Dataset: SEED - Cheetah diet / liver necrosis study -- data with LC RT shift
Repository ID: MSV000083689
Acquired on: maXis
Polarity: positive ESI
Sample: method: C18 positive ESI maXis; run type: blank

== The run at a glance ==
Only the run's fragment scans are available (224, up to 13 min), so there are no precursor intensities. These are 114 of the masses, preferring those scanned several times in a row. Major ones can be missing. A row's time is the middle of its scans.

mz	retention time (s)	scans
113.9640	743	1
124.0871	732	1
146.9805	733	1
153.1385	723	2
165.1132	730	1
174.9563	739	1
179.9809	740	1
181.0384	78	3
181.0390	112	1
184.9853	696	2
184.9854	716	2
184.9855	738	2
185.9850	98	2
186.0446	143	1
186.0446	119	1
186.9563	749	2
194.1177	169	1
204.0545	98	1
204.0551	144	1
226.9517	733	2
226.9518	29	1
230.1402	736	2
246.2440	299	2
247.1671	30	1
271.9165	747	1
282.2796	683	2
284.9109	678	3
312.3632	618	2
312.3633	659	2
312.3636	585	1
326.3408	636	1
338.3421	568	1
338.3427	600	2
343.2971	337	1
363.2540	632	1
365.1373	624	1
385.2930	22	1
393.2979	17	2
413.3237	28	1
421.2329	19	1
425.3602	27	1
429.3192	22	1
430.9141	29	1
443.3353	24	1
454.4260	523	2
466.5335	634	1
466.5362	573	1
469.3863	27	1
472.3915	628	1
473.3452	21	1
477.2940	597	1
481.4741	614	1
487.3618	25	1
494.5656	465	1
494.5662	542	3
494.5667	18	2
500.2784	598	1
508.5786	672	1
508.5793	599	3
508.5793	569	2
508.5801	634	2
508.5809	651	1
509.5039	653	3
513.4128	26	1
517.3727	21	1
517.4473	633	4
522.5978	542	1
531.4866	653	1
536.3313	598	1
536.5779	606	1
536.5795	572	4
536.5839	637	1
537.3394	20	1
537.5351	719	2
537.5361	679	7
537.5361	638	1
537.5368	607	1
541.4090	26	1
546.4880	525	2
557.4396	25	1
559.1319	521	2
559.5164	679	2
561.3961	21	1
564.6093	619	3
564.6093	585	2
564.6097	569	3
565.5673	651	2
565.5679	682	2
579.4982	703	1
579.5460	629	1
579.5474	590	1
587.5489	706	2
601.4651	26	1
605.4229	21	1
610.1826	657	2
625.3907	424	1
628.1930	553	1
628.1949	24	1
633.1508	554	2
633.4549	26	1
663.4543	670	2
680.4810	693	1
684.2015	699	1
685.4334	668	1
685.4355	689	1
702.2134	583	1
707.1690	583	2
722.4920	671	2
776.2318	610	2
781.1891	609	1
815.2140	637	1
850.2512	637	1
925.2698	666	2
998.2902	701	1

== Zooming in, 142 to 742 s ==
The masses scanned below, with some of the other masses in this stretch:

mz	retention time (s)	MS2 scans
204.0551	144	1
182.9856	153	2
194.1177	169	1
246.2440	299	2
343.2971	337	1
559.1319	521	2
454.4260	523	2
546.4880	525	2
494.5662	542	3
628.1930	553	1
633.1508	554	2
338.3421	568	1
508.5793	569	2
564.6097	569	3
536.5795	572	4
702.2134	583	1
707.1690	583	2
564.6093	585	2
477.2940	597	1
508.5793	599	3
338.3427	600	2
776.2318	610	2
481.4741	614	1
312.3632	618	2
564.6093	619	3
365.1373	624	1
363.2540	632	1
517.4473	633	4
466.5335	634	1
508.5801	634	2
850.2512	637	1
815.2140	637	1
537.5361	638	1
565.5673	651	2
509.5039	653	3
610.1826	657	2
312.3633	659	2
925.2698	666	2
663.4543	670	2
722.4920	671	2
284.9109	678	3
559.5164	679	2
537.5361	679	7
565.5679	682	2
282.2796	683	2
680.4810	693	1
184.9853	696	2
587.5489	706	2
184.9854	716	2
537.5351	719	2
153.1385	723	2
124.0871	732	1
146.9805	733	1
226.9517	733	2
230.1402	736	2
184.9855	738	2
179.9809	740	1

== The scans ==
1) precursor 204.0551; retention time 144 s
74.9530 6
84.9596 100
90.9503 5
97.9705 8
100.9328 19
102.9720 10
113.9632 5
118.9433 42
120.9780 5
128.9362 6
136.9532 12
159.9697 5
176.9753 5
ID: Reads as inorganic or metal-containing ion. Confidence 0.80.

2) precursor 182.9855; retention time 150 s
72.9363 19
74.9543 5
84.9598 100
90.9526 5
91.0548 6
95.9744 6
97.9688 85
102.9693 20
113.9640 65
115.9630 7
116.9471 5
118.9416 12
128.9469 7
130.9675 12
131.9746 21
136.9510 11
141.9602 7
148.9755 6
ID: Reads as inorganic or metal-containing ion. Confidence 0.80.

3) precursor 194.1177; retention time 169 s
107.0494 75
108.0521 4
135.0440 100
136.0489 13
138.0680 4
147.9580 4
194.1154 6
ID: Ion formula C11H16NO2+; adduct and structure open. Confidence 1.00.
Chance of each structure:
  0.14 (4-carboxyphenyl)methyl-trimethylazanium, C[N+](C)(C)Cc1ccc(C(=O)O)cc1 as [M]+
  0.03 2-phenyl-2-(trimethylazaniumyl)acetate, C[N+](C)(C)C(C(=O)[O-])c1ccccc1 as [M+H]+
  0.03 C[N+](C)(C)CC(=O)c1ccc(O)cc1 as [M]+ (in silico)
  0.80 something else
Peaks:
  m/z 107.0494 C7H7O+ (C4H9NO lost)
  m/z 135.0440 C8H7O2+ (C3H9N lost)
  m/z 194.1154 precursor

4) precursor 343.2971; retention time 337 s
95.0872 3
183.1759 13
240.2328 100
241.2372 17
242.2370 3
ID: Ion formula C19H39N2O3+; adduct and structure open. Confidence 1.00. Class: Carboxylic acids and derivatives.
Peaks:
  m/z 240.2328 C15H30NO+

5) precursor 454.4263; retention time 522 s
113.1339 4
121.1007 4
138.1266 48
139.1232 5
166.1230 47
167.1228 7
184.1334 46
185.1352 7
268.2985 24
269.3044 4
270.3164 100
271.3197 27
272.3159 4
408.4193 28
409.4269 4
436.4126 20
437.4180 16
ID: Losses from the precursor: CH2O2 to 408.4193. No formula scored well. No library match.

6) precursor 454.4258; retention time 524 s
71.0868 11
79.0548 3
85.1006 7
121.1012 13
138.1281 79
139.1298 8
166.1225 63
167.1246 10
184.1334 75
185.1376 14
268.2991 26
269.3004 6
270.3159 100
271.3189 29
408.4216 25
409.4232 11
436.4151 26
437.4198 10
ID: Tentatively 10-(octadecylamino)-10-oxodecanoic acid, CCCCCCCCCCCCCCCCCCNC(=O)CCCCCCCCC(=O)O or a related isomer (C28H55NO3, [M+H]+). Confidence 0.69. Class: Fatty Acyls.
Peaks:
  m/z 85.1006 C6H13+
  m/z 121.1012 C9H13+
  m/z 138.1281 C9H16N+
  m/z 166.1225 C10H16NO+
  m/z 184.1334 C10H18NO2+
  m/z 268.2991 C18H38N+
  m/z 270.3159 C18H40N+
  m/z 408.4216 C27H54NO+ (CH2O2 lost)
  m/z 436.4151 C28H54NO2+ (H2O lost)

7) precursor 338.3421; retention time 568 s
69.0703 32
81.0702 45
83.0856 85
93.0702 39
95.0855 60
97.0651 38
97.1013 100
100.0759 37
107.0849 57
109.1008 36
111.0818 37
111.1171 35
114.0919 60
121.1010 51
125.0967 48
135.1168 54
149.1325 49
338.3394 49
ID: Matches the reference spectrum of FA 22:1 amide: C22H43NO, ion [M+H]+. Belongs to fatty acid amide.
Peaks:
  m/z 69.0703 C5H9+
  m/z 81.0702 C6H9+
  m/z 83.0856 C6H11+
  m/z 93.0702 C7H9+
  m/z 95.0855 C7H11+
  m/z 97.0651 C6H9O+
  m/z 97.1013 C7H13+
  m/z 100.0759 C5H10NO+
  m/z 107.0849 C8H11+
  m/z 109.1008 C8H13+
  m/z 111.1171 C8H15+
  m/z 114.0919 C6H12NO+
  m/z 121.1010 C9H13+
  m/z 125.0967 C8H13O+
  m/z 135.1168 C10H15+
  m/z 149.1325 C11H17+
  m/z 338.3394 precursor

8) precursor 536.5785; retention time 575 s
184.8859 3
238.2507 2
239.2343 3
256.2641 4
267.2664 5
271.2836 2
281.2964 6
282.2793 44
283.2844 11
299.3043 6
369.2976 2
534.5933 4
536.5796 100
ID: Formula candidates: C36H74NO+ 0.10. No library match.

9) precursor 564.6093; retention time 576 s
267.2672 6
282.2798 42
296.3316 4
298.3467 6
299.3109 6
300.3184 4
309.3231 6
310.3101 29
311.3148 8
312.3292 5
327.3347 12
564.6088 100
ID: Formula candidates: C38H78NO+ 0.57. Top candidate: [M+H]+ of C38H77NO. If C38H78NO+: peaks explained: 310.3101 C20H40NO+, 298.3467 C20H44N+, 296.3316 C20H42N+, 282.2798 C18H36NO+, 267.2672 C18H35O+. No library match.

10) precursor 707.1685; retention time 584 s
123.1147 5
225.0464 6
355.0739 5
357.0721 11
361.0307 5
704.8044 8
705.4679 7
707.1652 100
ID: Reads as siloxane background ion. This scan alone may not settle the call. Confidence 0.93.

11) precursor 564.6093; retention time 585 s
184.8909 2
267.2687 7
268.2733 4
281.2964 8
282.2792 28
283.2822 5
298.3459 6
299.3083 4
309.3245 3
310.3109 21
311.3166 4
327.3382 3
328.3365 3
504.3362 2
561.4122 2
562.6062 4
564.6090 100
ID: Formula candidates: C38H78NO+ 0.59. Top candidate: [M+H]+ of C38H77NO. If C38H78NO+: assigned product ions: 310.3109 C20H40NO+, 298.3459 C20H44N+, 282.2792 C18H36NO+, 267.2687 C18H35O+. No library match.

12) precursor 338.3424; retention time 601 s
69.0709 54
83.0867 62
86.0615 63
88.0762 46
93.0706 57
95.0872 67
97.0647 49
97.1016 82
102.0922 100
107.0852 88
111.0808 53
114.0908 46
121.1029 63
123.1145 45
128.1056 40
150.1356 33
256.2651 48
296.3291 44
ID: Ion C22H44NO+, likely [M+H]+ of C22H43NO; structure open.

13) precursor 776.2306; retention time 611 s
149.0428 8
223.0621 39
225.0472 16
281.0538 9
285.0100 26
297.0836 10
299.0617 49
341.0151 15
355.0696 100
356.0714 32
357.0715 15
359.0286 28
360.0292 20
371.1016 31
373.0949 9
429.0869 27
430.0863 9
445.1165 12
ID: Reads as siloxane background ion. Confidence 0.95.

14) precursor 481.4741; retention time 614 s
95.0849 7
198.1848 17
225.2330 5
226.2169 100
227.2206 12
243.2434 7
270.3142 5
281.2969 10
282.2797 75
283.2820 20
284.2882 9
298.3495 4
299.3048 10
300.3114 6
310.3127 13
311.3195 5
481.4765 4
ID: Ion C30H61N2O2+, likely [M+H]+ of C30H60N2O2; structure open. Confidence 0.96.
Chance of each structure for C30H60N2O2 [M+H]+:
  0.18 CCCCCCCCCCCCCCCC(=O)NCCNC(=O)CCCCCCCCCCC (in silico)
  0.82 something else
Peaks:
  m/z 95.0849 C7H11+
  m/z 198.1848 C12H24NO+
  m/z 225.2330 C14H29N2+
  m/z 226.2169 C14H28NO+
  m/z 243.2434 C14H31N2O+
  m/z 282.2797 C18H36NO+
  m/z 299.3048 C18H39N2O+
  m/z 481.4765 precursor

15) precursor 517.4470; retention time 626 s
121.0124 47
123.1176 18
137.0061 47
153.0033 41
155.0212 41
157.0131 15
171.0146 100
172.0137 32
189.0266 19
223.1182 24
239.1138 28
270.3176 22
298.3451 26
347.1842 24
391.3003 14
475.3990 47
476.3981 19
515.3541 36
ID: Losses from the precursor: C3H6 to 475.3990. No formula scored well. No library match.

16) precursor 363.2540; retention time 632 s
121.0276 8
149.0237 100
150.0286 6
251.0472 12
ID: [M+H]+ of C22H34O4; probably Diheptyl phthalate, CCCCCCCOC(=O)c1ccccc1C(=O)OCCCCCCC or a near isomer. Confidence 0.83. Class: Benzene and substituted derivatives.
Chance of each structure for C22H34O4 [M+H]+:
  0.36 Diheptyl phthalate, CCCCCCCOC(=O)c1ccccc1C(=O)OCCCCCCC
  0.08 Diisoheptyl phthalate, CC(C)CCCCOC(=O)c1ccccc1C(=O)OCCCCC(C)C
  0.05 2-O-heptan-4-yl 1-O-heptyl benzene-1,2-dicarboxylate, CCCCCCCOC(=O)c1ccccc1C(=O)OC(CCC)CCC
  0.05 2-O-heptan-3-yl 1-O-heptyl benzene-1,2-dicarboxylate, CCCCCCCOC(=O)c1ccccc1C(=O)OC(CC)CCCC
  0.05 2-tetradecoxycarbonylbenzoic acid, CCCCCCCCCCCCCCOC(=O)c1ccccc1C(=O)O
  0.41 something else
Peaks:
  m/z 121.0276 C7H5O2+
  m/z 149.0237 C8H5O3+

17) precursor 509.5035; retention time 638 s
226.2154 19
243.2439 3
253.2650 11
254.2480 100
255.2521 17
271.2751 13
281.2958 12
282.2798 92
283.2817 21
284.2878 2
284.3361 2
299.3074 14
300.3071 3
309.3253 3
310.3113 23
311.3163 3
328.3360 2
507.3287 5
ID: Tentatively N-[2-(tetradecanoylamino)ethyl]hexadecanamide, CCCCCCCCCCCCCCCC(=O)NCCNC(=O)CCCCCCCCCCCCC or a related isomer (C32H64N2O2, [M+H]+). Confidence 0.50. Class: Fatty Acyls.
Peaks:
  m/z 253.2650 C16H33N2+
  m/z 254.2480 C16H32NO+
  m/z 271.2751 C16H35N2O+
  m/z 281.2958 C18H37N2+
  m/z 282.2798 C18H36NO+
  m/z 310.3113 C20H40NO+

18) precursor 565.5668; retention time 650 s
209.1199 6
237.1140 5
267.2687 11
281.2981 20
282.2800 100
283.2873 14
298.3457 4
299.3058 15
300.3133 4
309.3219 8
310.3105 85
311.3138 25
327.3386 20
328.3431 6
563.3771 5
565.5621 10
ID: [M+H]+ of C36H72N2O2; probably N-[2-(hexadecanoylamino)ethyl]octadecanamide, CCCCCCCCCCCCCCCCCC(=O)NCCNC(=O)CCCCCCCCCCCCCCC or a near isomer. Confidence 0.73. Class: Fatty Acyls.
Peaks:
  m/z 267.2687 C18H35O+
  m/z 282.2800 C18H36NO+
  m/z 299.3058 C18H39N2O+
  m/z 310.3105 C20H40NO+
  m/z 327.3386 C20H43N2O+
  m/z 565.5621 precursor

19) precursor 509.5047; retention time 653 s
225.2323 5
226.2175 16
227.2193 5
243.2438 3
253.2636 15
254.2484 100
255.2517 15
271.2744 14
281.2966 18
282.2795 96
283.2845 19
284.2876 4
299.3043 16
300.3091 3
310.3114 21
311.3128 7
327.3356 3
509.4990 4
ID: Tentatively N-[2-(tetradecanoylamino)ethyl]hexadecanamide, CCCCCCCCCCCCCCCC(=O)NCCNC(=O)CCCCCCCCCCCCC or a related isomer (C32H64N2O2, [M+H]+). Confidence 0.50. Class: Fatty Acyls.
Peaks:
  m/z 225.2323 C14H29N2+
  m/z 226.2175 C14H28NO+
  m/z 253.2636 C16H33N2+
  m/z 254.2484 C16H32NO+
  m/z 271.2744 C16H35N2O+
  m/z 282.2795 C18H36NO+
  m/z 299.3043 C18H39N2O+
  m/z 310.3114 C20H40NO+
  m/z 509.4990 precursor

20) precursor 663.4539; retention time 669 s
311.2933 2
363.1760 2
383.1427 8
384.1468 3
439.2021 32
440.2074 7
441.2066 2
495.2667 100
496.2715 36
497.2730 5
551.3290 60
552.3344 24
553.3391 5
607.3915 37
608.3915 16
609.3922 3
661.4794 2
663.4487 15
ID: Tris(2,4-di-tert-butylphenyl)phosphate, C42H63O4P, [M+H]+, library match (level 2). SMILES CC(C)(C)c1ccc(OP(=O)(Oc2ccc(C(C)(C)C)cc2C(C)(C)C)Oc2ccc(C(C)(C)C)cc2C(C)(C)C)c(C(C)(C)C)c1. Belongs to Organic acids and derivatives > Organic phosphoric acids and derivatives.
Peaks:
  m/z 439.2021 C26H32O4P+
  m/z 495.2667 C30H40O4P+
  m/z 551.3290 C34H48O4P+
  m/z 607.3915 C38H56O4P+ (C4H8 lost)
  m/z 663.4487 precursor

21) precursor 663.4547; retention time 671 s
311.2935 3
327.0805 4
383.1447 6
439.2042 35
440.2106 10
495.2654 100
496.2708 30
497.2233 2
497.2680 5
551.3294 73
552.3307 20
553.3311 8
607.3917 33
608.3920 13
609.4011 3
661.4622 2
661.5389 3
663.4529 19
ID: [M+H]+ of Tris(2,4-di-tert-butylphenyl)phosphate (C42H63O4P); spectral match. CC(C)(C)c1ccc(OP(=O)(Oc2ccc(C(C)(C)C)cc2C(C)(C)C)Oc2ccc(C(C)(C)C)cc2C(C)(C)C)c(C(C)(C)C)c1. Class: Organic acids and derivatives > Organic phosphoric acids and derivatives.
Peaks:
  m/z 439.2042 C26H32O4P+
  m/z 495.2654 C30H40O4P+
  m/z 551.3294 C34H48O4P+
  m/z 607.3917 C38H56O4P+ (C4H8 lost)
  m/z 663.4529 precursor

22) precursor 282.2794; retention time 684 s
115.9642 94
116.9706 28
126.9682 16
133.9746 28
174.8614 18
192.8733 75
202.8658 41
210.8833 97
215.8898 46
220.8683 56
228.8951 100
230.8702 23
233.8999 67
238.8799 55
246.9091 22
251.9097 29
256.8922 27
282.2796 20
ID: Ion formula probably C18H36NO+. May be an in-source fragment. Some main peaks are unassigned, so the spectrum may be mixed.

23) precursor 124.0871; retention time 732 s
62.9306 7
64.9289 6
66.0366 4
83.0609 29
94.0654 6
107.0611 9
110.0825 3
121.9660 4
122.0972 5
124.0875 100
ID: Ion formula C6H10N3+; adduct and structure open. Confidence 1.00. Class: Diazines. May be an in-source fragment.
Peaks:
  m/z 83.0609 C4H7N2+ (C2H3N lost)
  m/z 107.0611 C6H7N2+ (NH3 lost)
  m/z 124.0875 precursor

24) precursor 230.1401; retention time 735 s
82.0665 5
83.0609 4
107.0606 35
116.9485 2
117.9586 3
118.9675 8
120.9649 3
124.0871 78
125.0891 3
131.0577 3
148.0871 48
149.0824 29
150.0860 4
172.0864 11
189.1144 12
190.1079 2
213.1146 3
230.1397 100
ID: Ion formula C12H16N5+; adduct and structure open. Confidence 1.00. Class: Diazines.
Peaks:
  m/z 83.0609 C4H7N2+
  m/z 107.0606 C6H7N2+
  m/z 124.0871 C6H10N3+
  m/z 148.0871 C8H10N3+ (C4H6N2 lost)
  m/z 149.0824 C7H9N4+ (C5H7N lost)
  m/z 172.0864 C10H10N3+ (C2H6N2 lost)
  m/z 189.1144 C10H13N4+ (C2H3N lost)
  m/z 213.1146 C12H13N4+ (NH3 lost)
  m/z 230.1397 precursor

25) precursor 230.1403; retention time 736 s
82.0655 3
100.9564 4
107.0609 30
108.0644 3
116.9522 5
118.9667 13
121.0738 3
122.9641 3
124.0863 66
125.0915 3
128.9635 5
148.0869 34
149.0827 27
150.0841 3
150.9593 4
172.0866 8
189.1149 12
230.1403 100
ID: Ion formula C12H16N5+; adduct and structure open. Confidence 1.00. Class: Diazines.
Peaks:
  m/z 82.0655 C5H8N+
  m/z 107.0609 C6H7N2+
  m/z 124.0863 C6H10N3+
  m/z 148.0869 C8H10N3+ (C4H6N2 lost)
  m/z 149.0827 C7H9N4+ (C5H7N lost)
  m/z 172.0866 C10H10N3+ (C2H6N2 lost)
  m/z 230.1403 precursor

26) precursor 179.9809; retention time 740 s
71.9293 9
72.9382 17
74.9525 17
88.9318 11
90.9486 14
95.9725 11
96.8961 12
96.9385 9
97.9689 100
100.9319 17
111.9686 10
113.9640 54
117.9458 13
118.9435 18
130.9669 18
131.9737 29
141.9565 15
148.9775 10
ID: Reads as inorganic or metal-containing ion. Confidence 0.80.

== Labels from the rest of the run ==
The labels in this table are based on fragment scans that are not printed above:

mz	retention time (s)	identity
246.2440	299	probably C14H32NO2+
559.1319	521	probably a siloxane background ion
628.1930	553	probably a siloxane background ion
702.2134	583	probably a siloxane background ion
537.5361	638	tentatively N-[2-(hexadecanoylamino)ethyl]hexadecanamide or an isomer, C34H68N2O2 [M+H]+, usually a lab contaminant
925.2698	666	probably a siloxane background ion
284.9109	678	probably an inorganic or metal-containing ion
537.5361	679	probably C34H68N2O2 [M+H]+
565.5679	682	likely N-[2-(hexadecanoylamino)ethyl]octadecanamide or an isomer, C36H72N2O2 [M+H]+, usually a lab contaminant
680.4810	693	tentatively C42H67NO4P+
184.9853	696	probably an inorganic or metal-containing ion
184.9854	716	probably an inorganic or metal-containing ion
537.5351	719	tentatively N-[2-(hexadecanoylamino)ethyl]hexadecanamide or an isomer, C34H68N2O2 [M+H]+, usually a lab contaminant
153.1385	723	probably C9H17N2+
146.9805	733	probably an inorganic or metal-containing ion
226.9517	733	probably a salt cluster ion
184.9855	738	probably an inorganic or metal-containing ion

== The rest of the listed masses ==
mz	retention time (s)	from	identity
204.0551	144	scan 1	probably an inorganic or metal-containing ion
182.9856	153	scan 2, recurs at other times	probably an inorganic or metal-containing ion (perhaps background, or a peak's tail)
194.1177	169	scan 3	C11H16NO2+
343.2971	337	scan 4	C19H39N2O3+
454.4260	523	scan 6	tentatively 10-(octadecylamino)-10-oxodecanoic acid or an isomer, C28H55NO3 [M+H]+, usually a lab contaminant
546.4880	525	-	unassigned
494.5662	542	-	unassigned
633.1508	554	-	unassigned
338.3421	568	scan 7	putatively FA 22:1 amide, C22H43NO [M+H]+, usually a lab contaminant
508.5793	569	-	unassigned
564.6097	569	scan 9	unassigned
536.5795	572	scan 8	unassigned
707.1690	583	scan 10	probably a siloxane background ion
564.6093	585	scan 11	unassigned
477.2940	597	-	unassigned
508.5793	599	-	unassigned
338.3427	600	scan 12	probably C22H43NO [M+H]+
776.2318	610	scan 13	probably a siloxane background ion
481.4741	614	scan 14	probably C30H60N2O2 [M+H]+
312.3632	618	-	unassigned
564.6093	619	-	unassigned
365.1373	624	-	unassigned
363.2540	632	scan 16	likely Diheptyl phthalate or an isomer, C22H34O4 [M+H]+, usually a lab contaminant
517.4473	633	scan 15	unassigned
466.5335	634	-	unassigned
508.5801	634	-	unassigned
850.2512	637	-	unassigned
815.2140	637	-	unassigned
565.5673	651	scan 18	likely N-[2-(hexadecanoylamino)ethyl]octadecanamide or an isomer, C36H72N2O2 [M+H]+, usually a lab contaminant
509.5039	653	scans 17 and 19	tentatively N-[2-(tetradecanoylamino)ethyl]hexadecanamide or an isomer, C32H64N2O2 [M+H]+, usually a lab contaminant
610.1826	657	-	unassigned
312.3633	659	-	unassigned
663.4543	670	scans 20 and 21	putatively Tris(2,4-di-tert-butylphenyl)phosphate, C42H63O4P [M+H]+, usually a lab contaminant
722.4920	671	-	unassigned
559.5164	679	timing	probably [M+Na]+ of the molecule that gives 537.5361 (C34H68N2O2)
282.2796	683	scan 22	tentatively C18H36NO+ (the spectrum may be mixed)
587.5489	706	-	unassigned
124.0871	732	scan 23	C6H10N3+
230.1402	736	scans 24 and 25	C12H16N5+
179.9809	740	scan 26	probably an inorganic or metal-containing ion

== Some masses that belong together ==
- At 679 s, 2 masses probably come from one molecule, C34H68N2O2: 537.5361 [M+H]+ and 559.5164 [M+Na]+.